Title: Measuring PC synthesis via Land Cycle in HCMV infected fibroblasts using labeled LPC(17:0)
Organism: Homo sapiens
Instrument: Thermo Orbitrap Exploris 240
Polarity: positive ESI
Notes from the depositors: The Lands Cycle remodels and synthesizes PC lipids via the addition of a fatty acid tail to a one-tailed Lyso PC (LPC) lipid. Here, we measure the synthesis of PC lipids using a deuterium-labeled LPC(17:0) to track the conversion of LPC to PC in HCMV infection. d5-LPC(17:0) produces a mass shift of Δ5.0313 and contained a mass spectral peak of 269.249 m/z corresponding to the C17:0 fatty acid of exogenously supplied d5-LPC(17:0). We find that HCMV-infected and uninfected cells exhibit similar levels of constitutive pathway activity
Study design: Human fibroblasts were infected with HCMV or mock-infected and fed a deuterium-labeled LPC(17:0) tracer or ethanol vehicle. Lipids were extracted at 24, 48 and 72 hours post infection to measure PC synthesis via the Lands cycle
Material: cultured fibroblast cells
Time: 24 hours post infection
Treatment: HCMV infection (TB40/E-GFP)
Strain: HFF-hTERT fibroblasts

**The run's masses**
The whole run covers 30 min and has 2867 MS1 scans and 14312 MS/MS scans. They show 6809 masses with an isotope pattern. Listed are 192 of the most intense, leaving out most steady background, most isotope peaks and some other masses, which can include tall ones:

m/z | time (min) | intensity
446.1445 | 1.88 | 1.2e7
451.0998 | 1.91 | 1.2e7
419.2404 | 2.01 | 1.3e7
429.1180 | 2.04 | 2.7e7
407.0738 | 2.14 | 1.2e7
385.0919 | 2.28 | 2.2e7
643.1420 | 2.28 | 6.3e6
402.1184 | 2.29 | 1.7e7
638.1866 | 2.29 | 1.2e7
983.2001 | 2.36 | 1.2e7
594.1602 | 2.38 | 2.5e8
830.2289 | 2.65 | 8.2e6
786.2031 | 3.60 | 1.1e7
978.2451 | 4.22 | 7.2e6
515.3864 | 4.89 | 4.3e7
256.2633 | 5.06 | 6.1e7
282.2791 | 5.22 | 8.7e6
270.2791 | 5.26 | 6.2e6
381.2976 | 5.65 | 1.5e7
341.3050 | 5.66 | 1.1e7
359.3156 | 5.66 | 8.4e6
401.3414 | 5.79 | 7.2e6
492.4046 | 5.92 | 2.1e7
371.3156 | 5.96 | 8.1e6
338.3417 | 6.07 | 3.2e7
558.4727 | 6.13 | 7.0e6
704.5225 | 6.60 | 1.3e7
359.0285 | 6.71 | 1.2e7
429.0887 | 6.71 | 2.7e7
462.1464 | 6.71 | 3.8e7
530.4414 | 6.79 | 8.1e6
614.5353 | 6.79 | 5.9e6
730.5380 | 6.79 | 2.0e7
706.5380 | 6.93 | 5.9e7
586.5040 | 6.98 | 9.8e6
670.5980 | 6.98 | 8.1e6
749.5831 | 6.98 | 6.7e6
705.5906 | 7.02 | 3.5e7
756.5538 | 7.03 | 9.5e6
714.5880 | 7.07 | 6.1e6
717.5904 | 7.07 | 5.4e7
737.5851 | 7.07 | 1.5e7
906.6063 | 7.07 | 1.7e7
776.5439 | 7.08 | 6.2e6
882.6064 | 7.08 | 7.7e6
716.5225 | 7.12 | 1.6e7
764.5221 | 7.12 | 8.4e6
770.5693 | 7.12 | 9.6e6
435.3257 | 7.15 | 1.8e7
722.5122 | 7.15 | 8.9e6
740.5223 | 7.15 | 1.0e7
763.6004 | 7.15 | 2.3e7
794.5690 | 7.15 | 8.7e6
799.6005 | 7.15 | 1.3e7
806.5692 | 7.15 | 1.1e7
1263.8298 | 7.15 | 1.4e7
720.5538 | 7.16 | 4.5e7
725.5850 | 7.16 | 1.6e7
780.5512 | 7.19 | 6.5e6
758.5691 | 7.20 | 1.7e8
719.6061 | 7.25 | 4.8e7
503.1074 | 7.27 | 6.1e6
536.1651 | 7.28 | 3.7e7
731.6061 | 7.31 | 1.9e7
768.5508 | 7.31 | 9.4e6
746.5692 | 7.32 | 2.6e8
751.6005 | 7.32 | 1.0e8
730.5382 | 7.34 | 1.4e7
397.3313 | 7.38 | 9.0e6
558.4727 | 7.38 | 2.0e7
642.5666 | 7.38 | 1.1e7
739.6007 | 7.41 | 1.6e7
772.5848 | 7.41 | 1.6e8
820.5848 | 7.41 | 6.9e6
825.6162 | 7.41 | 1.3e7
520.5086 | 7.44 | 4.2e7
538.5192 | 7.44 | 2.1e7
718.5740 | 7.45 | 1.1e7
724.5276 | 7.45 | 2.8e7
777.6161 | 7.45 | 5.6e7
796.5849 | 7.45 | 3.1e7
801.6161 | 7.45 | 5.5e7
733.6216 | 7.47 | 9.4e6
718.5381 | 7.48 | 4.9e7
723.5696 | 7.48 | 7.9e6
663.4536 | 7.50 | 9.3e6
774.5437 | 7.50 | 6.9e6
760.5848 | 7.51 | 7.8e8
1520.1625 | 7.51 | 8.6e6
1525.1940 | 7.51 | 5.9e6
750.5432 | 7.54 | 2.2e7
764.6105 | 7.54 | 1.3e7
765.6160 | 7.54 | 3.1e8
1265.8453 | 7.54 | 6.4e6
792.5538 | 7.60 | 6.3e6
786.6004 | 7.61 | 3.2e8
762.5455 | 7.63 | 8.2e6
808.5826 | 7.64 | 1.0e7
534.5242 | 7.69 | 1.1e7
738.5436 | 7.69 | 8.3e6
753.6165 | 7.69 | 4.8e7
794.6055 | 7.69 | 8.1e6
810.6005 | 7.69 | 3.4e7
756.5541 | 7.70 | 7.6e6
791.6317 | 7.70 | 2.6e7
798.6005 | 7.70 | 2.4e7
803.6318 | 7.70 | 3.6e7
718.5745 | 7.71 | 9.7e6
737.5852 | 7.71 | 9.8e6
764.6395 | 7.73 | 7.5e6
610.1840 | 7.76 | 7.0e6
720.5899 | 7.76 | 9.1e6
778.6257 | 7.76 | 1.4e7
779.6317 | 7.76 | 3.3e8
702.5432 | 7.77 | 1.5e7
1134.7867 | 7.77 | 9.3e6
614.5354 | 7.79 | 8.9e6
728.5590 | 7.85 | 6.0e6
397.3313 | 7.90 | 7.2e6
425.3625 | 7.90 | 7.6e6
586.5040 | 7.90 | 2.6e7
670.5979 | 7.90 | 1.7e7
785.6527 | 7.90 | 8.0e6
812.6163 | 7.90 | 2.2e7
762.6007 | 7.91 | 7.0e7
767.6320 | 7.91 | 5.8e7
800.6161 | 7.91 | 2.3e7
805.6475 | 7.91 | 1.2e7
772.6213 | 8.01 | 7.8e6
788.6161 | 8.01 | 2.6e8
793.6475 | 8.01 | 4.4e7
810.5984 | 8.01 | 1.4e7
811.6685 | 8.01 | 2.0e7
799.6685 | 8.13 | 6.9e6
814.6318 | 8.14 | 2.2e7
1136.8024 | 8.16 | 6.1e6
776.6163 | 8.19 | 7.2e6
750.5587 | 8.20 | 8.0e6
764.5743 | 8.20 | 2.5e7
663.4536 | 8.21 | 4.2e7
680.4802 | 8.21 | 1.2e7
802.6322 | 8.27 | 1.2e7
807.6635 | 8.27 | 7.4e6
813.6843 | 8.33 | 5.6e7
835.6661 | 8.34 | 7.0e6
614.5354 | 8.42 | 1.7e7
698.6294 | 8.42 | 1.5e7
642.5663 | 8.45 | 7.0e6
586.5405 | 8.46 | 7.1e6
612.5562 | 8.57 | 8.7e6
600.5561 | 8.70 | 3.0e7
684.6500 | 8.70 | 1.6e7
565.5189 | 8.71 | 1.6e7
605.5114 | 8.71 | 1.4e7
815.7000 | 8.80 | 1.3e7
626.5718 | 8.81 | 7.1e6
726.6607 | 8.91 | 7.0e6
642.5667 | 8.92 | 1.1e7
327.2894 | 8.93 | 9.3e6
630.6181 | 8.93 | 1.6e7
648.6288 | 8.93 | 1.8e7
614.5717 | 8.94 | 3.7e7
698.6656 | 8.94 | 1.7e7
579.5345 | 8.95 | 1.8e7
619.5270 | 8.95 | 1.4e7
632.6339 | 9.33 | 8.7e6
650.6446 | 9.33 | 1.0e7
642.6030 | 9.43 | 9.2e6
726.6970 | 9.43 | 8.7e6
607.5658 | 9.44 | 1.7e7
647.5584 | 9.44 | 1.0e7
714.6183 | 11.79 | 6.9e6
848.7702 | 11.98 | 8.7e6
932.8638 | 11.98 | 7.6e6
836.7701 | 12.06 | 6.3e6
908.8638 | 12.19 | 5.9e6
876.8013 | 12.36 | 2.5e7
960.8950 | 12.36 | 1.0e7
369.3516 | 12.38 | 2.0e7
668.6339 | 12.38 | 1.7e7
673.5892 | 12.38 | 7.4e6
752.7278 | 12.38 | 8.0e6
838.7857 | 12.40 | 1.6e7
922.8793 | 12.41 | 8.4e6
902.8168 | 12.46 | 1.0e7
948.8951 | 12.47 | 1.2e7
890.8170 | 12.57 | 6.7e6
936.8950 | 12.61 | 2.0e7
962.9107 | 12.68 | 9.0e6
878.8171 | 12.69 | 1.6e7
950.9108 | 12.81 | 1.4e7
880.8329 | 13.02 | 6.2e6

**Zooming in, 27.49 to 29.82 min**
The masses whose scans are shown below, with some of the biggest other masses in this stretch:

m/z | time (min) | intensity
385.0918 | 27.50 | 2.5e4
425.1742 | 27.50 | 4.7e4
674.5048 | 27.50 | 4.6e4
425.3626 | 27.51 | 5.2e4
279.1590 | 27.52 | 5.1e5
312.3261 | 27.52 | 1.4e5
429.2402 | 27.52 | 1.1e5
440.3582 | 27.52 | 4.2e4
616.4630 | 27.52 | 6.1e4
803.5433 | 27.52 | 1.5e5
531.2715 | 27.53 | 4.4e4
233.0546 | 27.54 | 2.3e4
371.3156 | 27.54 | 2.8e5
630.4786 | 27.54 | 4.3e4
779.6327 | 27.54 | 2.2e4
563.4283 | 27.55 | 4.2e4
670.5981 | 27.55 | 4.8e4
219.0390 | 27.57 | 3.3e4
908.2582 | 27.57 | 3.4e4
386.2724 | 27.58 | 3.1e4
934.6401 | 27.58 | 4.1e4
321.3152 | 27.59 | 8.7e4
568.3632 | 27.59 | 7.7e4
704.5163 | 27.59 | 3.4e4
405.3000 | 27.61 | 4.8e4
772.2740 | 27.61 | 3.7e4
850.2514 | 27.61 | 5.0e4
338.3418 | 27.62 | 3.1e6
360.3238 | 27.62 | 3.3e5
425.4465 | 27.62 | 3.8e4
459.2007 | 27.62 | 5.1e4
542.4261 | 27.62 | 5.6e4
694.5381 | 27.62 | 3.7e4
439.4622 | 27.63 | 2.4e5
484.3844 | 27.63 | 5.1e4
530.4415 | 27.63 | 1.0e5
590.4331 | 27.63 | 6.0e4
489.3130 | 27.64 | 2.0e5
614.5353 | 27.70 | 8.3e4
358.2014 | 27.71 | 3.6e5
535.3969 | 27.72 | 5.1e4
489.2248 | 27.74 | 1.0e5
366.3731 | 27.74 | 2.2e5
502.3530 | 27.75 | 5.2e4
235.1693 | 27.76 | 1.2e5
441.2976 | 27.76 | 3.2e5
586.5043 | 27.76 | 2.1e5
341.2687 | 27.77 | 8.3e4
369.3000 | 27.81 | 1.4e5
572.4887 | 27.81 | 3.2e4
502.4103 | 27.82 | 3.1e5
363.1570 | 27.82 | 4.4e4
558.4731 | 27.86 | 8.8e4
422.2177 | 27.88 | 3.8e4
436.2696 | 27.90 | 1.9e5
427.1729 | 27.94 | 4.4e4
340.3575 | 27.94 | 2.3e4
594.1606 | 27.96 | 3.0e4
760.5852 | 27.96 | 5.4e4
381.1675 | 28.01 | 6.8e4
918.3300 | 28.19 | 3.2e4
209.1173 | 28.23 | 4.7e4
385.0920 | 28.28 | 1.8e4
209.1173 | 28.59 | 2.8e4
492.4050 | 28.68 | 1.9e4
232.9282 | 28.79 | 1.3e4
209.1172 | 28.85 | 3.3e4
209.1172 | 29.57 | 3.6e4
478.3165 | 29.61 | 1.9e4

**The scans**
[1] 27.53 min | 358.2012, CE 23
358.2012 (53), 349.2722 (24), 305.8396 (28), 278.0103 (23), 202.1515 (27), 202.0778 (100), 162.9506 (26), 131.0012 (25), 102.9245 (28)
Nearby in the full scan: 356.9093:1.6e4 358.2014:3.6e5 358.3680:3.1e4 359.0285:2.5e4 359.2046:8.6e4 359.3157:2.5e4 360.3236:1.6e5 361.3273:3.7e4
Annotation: Ion formula probably C21H28NO4+. This scan alone may not settle the call.

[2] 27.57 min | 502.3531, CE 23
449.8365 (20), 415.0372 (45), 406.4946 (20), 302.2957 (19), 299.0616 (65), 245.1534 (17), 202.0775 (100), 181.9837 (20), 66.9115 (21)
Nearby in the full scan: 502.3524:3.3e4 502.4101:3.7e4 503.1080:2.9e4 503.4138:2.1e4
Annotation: Reads as siloxane background ion. The spectrum may be mixed.

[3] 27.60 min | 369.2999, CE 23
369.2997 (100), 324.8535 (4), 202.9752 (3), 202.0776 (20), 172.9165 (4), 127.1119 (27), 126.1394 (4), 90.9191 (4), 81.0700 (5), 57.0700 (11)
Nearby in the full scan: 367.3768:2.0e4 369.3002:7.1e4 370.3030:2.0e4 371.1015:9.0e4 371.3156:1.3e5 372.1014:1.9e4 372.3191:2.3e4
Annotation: Ion formula probably C22H41O4+.
Peak formulas, by exact mass:
- 369.2997: C22H41O4+ precursor
- 127.1119: C8H15O+
- 81.0700: C6H9+
- 57.0700: C4H9+
Possible structures for C22H40O4 [M+H]+ (probability):
- [2-(2-propylpentanoyloxy)cyclohexyl] 2-propylpentanoate, CCCC(CCC)C(=O)OC1CCCCC1OC(=O)C(CCC)CCC 0.06
- [(1R,2R)-2-octanoyloxycyclohexyl] octanoate, CCCCCCCC(=O)OC1CCCCC1OC(=O)CCCCCCC 0.06
- [2-(2-ethylhexanoyloxy)cyclohexyl] 2-ethylhexanoate, CCCCC(CC)C(=O)OC1CCCCC1OC(=O)C(CC)CCCC 0.06
- [3-(2-ethylhexanoyloxy)cyclohexyl] 2-ethylhexanoate, CCCCC(CC)C(=O)OC1CCCC(OC(=O)C(CC)CCCC)C1 0.05
- (4-octanoyloxycyclohexyl) octanoate, CCCCCCCC(=O)OC1CCC(OC(=O)CCCCCCC)CC1 0.04
- something else 0.73

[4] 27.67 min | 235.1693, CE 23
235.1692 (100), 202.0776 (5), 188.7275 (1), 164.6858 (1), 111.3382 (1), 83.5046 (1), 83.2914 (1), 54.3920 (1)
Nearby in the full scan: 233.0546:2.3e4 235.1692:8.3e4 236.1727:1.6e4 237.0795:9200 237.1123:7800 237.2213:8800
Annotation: Ion formula probably C15H23O2+. This scan alone may not settle the call.

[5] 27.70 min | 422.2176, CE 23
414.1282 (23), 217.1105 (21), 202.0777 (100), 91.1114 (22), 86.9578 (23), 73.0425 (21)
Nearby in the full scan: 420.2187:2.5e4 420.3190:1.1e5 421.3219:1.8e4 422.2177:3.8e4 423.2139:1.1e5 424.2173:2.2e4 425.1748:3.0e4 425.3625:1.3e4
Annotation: Ion formula probably C22H32NO7+. This scan alone may not settle the call.
Peak formulas, by exact mass:
- 217.1105: C13H15NO2+•

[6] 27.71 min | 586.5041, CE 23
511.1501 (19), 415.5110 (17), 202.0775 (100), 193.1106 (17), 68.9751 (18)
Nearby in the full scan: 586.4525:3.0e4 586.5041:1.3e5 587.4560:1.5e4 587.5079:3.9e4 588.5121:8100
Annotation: Ion formula probably C34H68NO6+. This scan alone may not settle the call.

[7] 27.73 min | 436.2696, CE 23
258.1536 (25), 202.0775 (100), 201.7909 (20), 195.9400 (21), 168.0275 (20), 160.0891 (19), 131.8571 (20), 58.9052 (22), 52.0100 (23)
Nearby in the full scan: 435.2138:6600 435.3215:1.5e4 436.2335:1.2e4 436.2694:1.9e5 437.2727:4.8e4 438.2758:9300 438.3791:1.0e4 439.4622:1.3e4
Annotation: Ion formula probably C24H38NO6+. This scan alone may not settle the call.

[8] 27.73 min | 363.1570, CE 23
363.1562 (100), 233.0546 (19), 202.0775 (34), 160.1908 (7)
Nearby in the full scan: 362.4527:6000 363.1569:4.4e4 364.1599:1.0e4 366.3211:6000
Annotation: Ion formula probably C21H24NaO4+. Another ion of the same compound would help confirm this.

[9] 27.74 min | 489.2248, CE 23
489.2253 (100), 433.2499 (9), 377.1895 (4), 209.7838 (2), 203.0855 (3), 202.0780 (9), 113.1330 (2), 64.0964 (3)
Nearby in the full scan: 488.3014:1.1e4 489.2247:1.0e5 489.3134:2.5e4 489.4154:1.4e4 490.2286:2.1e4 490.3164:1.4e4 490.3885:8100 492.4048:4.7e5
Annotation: No confident formula. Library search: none.

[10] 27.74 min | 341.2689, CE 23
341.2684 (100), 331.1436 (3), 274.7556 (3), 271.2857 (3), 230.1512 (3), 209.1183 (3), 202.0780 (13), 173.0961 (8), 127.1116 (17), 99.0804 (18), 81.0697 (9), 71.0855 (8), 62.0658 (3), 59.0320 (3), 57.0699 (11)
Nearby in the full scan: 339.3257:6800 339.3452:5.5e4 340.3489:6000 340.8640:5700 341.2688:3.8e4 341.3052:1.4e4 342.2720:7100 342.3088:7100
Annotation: The ion is C20H37O4+.
Peak formulas, by exact mass:
- 341.2684: C20H37O4+ precursor
- 173.0961: C12H13O+
- 127.1116: C8H15O+
- 99.0804: C6H11O+
- 81.0697: C6H9+
- 71.0855: C5H11+
- 57.0699: C4H9+

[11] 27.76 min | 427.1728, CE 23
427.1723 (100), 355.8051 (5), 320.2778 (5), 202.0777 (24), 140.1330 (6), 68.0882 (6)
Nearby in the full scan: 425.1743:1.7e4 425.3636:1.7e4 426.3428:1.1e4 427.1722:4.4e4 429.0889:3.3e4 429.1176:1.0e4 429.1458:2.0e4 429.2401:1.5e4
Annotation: Ion formula probably C22H28NaO7+. Another ion of the same compound would help confirm this.

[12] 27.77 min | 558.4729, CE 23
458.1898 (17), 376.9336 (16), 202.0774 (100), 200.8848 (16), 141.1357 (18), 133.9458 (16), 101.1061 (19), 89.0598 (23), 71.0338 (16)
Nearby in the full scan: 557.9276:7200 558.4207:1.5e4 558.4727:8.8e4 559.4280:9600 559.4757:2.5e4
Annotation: Ion formula probably C32H64NO6+. This scan alone may not settle the call.

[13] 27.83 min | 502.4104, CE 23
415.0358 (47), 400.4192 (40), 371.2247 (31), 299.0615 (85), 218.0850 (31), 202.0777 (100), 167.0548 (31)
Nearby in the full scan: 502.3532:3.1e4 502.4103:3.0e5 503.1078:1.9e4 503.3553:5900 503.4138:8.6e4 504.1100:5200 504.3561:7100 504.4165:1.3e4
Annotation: Reads as siloxane background ion.

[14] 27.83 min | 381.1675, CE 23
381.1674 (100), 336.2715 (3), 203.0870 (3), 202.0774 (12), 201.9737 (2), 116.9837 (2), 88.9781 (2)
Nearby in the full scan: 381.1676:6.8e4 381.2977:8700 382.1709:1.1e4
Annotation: Ion formula probably C21H26NaO5+. Another ion of the same compound would help confirm this.

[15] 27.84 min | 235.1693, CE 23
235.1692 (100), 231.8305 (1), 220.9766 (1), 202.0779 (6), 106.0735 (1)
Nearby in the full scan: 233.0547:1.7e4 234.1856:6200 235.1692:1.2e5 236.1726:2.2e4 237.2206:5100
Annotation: Ion formula probably C15H23O2+.

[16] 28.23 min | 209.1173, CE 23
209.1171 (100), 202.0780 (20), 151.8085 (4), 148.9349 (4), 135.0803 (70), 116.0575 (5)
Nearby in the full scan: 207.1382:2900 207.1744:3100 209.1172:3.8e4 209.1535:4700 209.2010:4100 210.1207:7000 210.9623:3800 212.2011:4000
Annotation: The ion is C12H17O3+.
Peak formulas, by exact mass:
- 209.1171: C12H17O3+ precursor
- 135.0803: C9H11O+

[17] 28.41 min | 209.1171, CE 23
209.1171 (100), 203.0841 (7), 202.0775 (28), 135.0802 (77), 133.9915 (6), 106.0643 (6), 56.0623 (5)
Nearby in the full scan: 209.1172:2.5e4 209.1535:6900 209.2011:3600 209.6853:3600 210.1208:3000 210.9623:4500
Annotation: The ion is C12H17O3+.
Peak formulas, by exact mass:
- 209.1171: C12H17O3+ precursor
- 135.0802: C9H11O+

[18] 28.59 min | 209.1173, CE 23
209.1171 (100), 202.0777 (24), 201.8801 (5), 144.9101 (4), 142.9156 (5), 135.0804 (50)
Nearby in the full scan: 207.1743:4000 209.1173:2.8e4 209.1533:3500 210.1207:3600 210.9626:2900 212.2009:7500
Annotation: The ion is C12H17O3+.
Peak formulas, by exact mass:
- 209.1171: C12H17O3+ precursor
- 135.0804: C9H11O+

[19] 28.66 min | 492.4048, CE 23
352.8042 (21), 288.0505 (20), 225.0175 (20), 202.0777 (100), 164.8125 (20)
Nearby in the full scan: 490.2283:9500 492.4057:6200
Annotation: Ion formula probably C30H54NO4+.

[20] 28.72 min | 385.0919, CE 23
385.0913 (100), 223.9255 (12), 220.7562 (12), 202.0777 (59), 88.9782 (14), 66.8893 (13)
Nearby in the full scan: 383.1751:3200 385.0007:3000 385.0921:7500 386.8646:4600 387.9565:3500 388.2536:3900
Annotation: Ranked ion formulas (unconfirmed): C17H17F3N2O3P+ 0.09. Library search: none.

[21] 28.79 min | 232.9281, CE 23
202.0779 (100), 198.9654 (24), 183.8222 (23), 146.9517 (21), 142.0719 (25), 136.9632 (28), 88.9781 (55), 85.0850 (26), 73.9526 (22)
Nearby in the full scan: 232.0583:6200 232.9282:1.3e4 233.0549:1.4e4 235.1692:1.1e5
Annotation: Reads as inorganic or metal-containing ion. The spectrum may be mixed.

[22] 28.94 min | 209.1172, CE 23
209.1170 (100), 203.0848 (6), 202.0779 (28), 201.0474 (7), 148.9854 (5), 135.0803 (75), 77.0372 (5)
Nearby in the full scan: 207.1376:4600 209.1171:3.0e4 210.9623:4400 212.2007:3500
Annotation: The ion is C12H17O3+.
Peak formulas, by exact mass:
- 209.1170: C12H17O3+ precursor
- 135.0803: C9H11O+

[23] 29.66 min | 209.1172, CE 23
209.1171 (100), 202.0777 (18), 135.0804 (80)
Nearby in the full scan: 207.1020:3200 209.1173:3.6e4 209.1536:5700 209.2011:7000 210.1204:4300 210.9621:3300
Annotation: The ion is C12H17O3+.
Peak formulas, by exact mass:
- 209.1171: C12H17O3+ precursor
- 135.0804: C9H11O+

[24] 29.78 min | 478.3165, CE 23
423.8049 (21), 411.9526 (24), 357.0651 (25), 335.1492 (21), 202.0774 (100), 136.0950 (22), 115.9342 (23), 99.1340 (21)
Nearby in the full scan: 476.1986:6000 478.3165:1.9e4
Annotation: Ranked ion formulas (unconfirmed): C27H44NO6+ 0.21. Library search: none.

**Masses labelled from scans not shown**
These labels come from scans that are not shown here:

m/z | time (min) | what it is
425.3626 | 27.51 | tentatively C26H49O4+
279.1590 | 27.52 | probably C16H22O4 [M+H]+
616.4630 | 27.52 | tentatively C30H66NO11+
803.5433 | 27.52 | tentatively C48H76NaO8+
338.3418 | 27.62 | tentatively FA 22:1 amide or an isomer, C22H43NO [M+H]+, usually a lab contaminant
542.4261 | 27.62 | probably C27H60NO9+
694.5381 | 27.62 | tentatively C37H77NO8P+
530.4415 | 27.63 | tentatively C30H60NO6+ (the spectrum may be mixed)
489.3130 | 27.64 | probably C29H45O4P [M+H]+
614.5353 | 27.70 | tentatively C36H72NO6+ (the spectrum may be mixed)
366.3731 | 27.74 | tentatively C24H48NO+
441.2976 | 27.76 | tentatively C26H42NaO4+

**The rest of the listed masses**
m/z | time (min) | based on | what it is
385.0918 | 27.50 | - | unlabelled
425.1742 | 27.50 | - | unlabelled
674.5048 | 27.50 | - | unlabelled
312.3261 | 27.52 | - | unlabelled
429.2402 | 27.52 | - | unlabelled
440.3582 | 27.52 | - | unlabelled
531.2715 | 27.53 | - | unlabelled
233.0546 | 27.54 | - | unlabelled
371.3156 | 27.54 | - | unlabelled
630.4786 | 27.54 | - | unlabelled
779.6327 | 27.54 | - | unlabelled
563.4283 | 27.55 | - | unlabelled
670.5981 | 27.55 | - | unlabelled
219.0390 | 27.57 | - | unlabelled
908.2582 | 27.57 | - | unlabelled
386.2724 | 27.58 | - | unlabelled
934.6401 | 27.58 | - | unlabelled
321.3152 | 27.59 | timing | probably [M+H-NH3]+ of the molecule that gives 338.3418 (tentatively FA 22:1 amide or an isomer), usually a lab contaminant
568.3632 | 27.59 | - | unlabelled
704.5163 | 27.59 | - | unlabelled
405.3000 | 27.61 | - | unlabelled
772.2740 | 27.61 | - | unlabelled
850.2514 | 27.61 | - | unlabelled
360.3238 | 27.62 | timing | probably [M+Na]+ of the molecule that gives 338.3418 (tentatively FA 22:1 amide or an isomer), usually a lab contaminant
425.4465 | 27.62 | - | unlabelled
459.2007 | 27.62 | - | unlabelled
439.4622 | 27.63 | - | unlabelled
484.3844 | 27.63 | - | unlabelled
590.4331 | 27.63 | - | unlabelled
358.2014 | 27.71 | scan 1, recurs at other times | tentatively C21H28NO4+ (perhaps background, or a peak's tail)
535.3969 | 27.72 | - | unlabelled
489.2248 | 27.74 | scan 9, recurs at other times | unlabelled (perhaps background, or a peak's tail)
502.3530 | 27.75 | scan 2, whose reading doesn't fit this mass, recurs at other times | unlabelled (perhaps background, or a peak's tail)
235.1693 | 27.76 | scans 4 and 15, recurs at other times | tentatively C15H23O2+ (perhaps background, or a peak's tail)
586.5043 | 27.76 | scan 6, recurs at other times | tentatively C34H68NO6+ (perhaps background, or a peak's tail)
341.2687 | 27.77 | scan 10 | C20H37O4+
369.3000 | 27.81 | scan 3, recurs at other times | tentatively C22H41O4+ (perhaps background, or a peak's tail)
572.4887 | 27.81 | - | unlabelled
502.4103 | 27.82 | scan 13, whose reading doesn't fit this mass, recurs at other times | unlabelled (perhaps background, or a peak's tail)
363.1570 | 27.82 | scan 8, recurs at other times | tentatively C21H24NaO4+ (perhaps background, or a peak's tail)
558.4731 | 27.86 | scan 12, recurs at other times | tentatively C32H64NO6+ (perhaps background, or a peak's tail)
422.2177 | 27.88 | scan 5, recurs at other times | tentatively C22H32NO7+ (perhaps background, or a peak's tail)
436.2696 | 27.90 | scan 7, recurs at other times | tentatively C24H38NO6+ (perhaps background, or a peak's tail)
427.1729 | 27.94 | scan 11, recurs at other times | tentatively C22H28NaO7+ (perhaps background, or a peak's tail)
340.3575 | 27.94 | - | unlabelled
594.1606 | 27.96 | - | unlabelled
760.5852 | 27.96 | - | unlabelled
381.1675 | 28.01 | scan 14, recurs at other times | tentatively C21H26NaO5+ (perhaps background, or a peak's tail)
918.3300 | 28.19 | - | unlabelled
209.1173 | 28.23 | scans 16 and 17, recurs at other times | C12H17O3+ (perhaps background, or a peak's tail)
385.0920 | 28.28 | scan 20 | unlabelled
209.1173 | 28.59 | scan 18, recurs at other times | C12H17O3+ (perhaps background, or a peak's tail)
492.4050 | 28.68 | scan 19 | tentatively C30H54NO4+
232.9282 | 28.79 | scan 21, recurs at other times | probably an inorganic or metal-containing ion (perhaps background, or a peak's tail)
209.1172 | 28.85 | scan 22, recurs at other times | C12H17O3+ (perhaps background, or a peak's tail)
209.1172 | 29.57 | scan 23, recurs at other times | C12H17O3+ (perhaps background, or a peak's tail)
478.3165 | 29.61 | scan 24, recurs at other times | unlabelled (perhaps background, or a peak's tail)

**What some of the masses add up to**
- At 27.62 min, 3 masses probably come from one molecule, tentatively FA 22:1 amide or an isomer (C22H43NO), usually a lab contaminant: 338.3418 [M+H]+, 360.3238 [M+Na]+ and 321.3152 [M+H-NH3]+.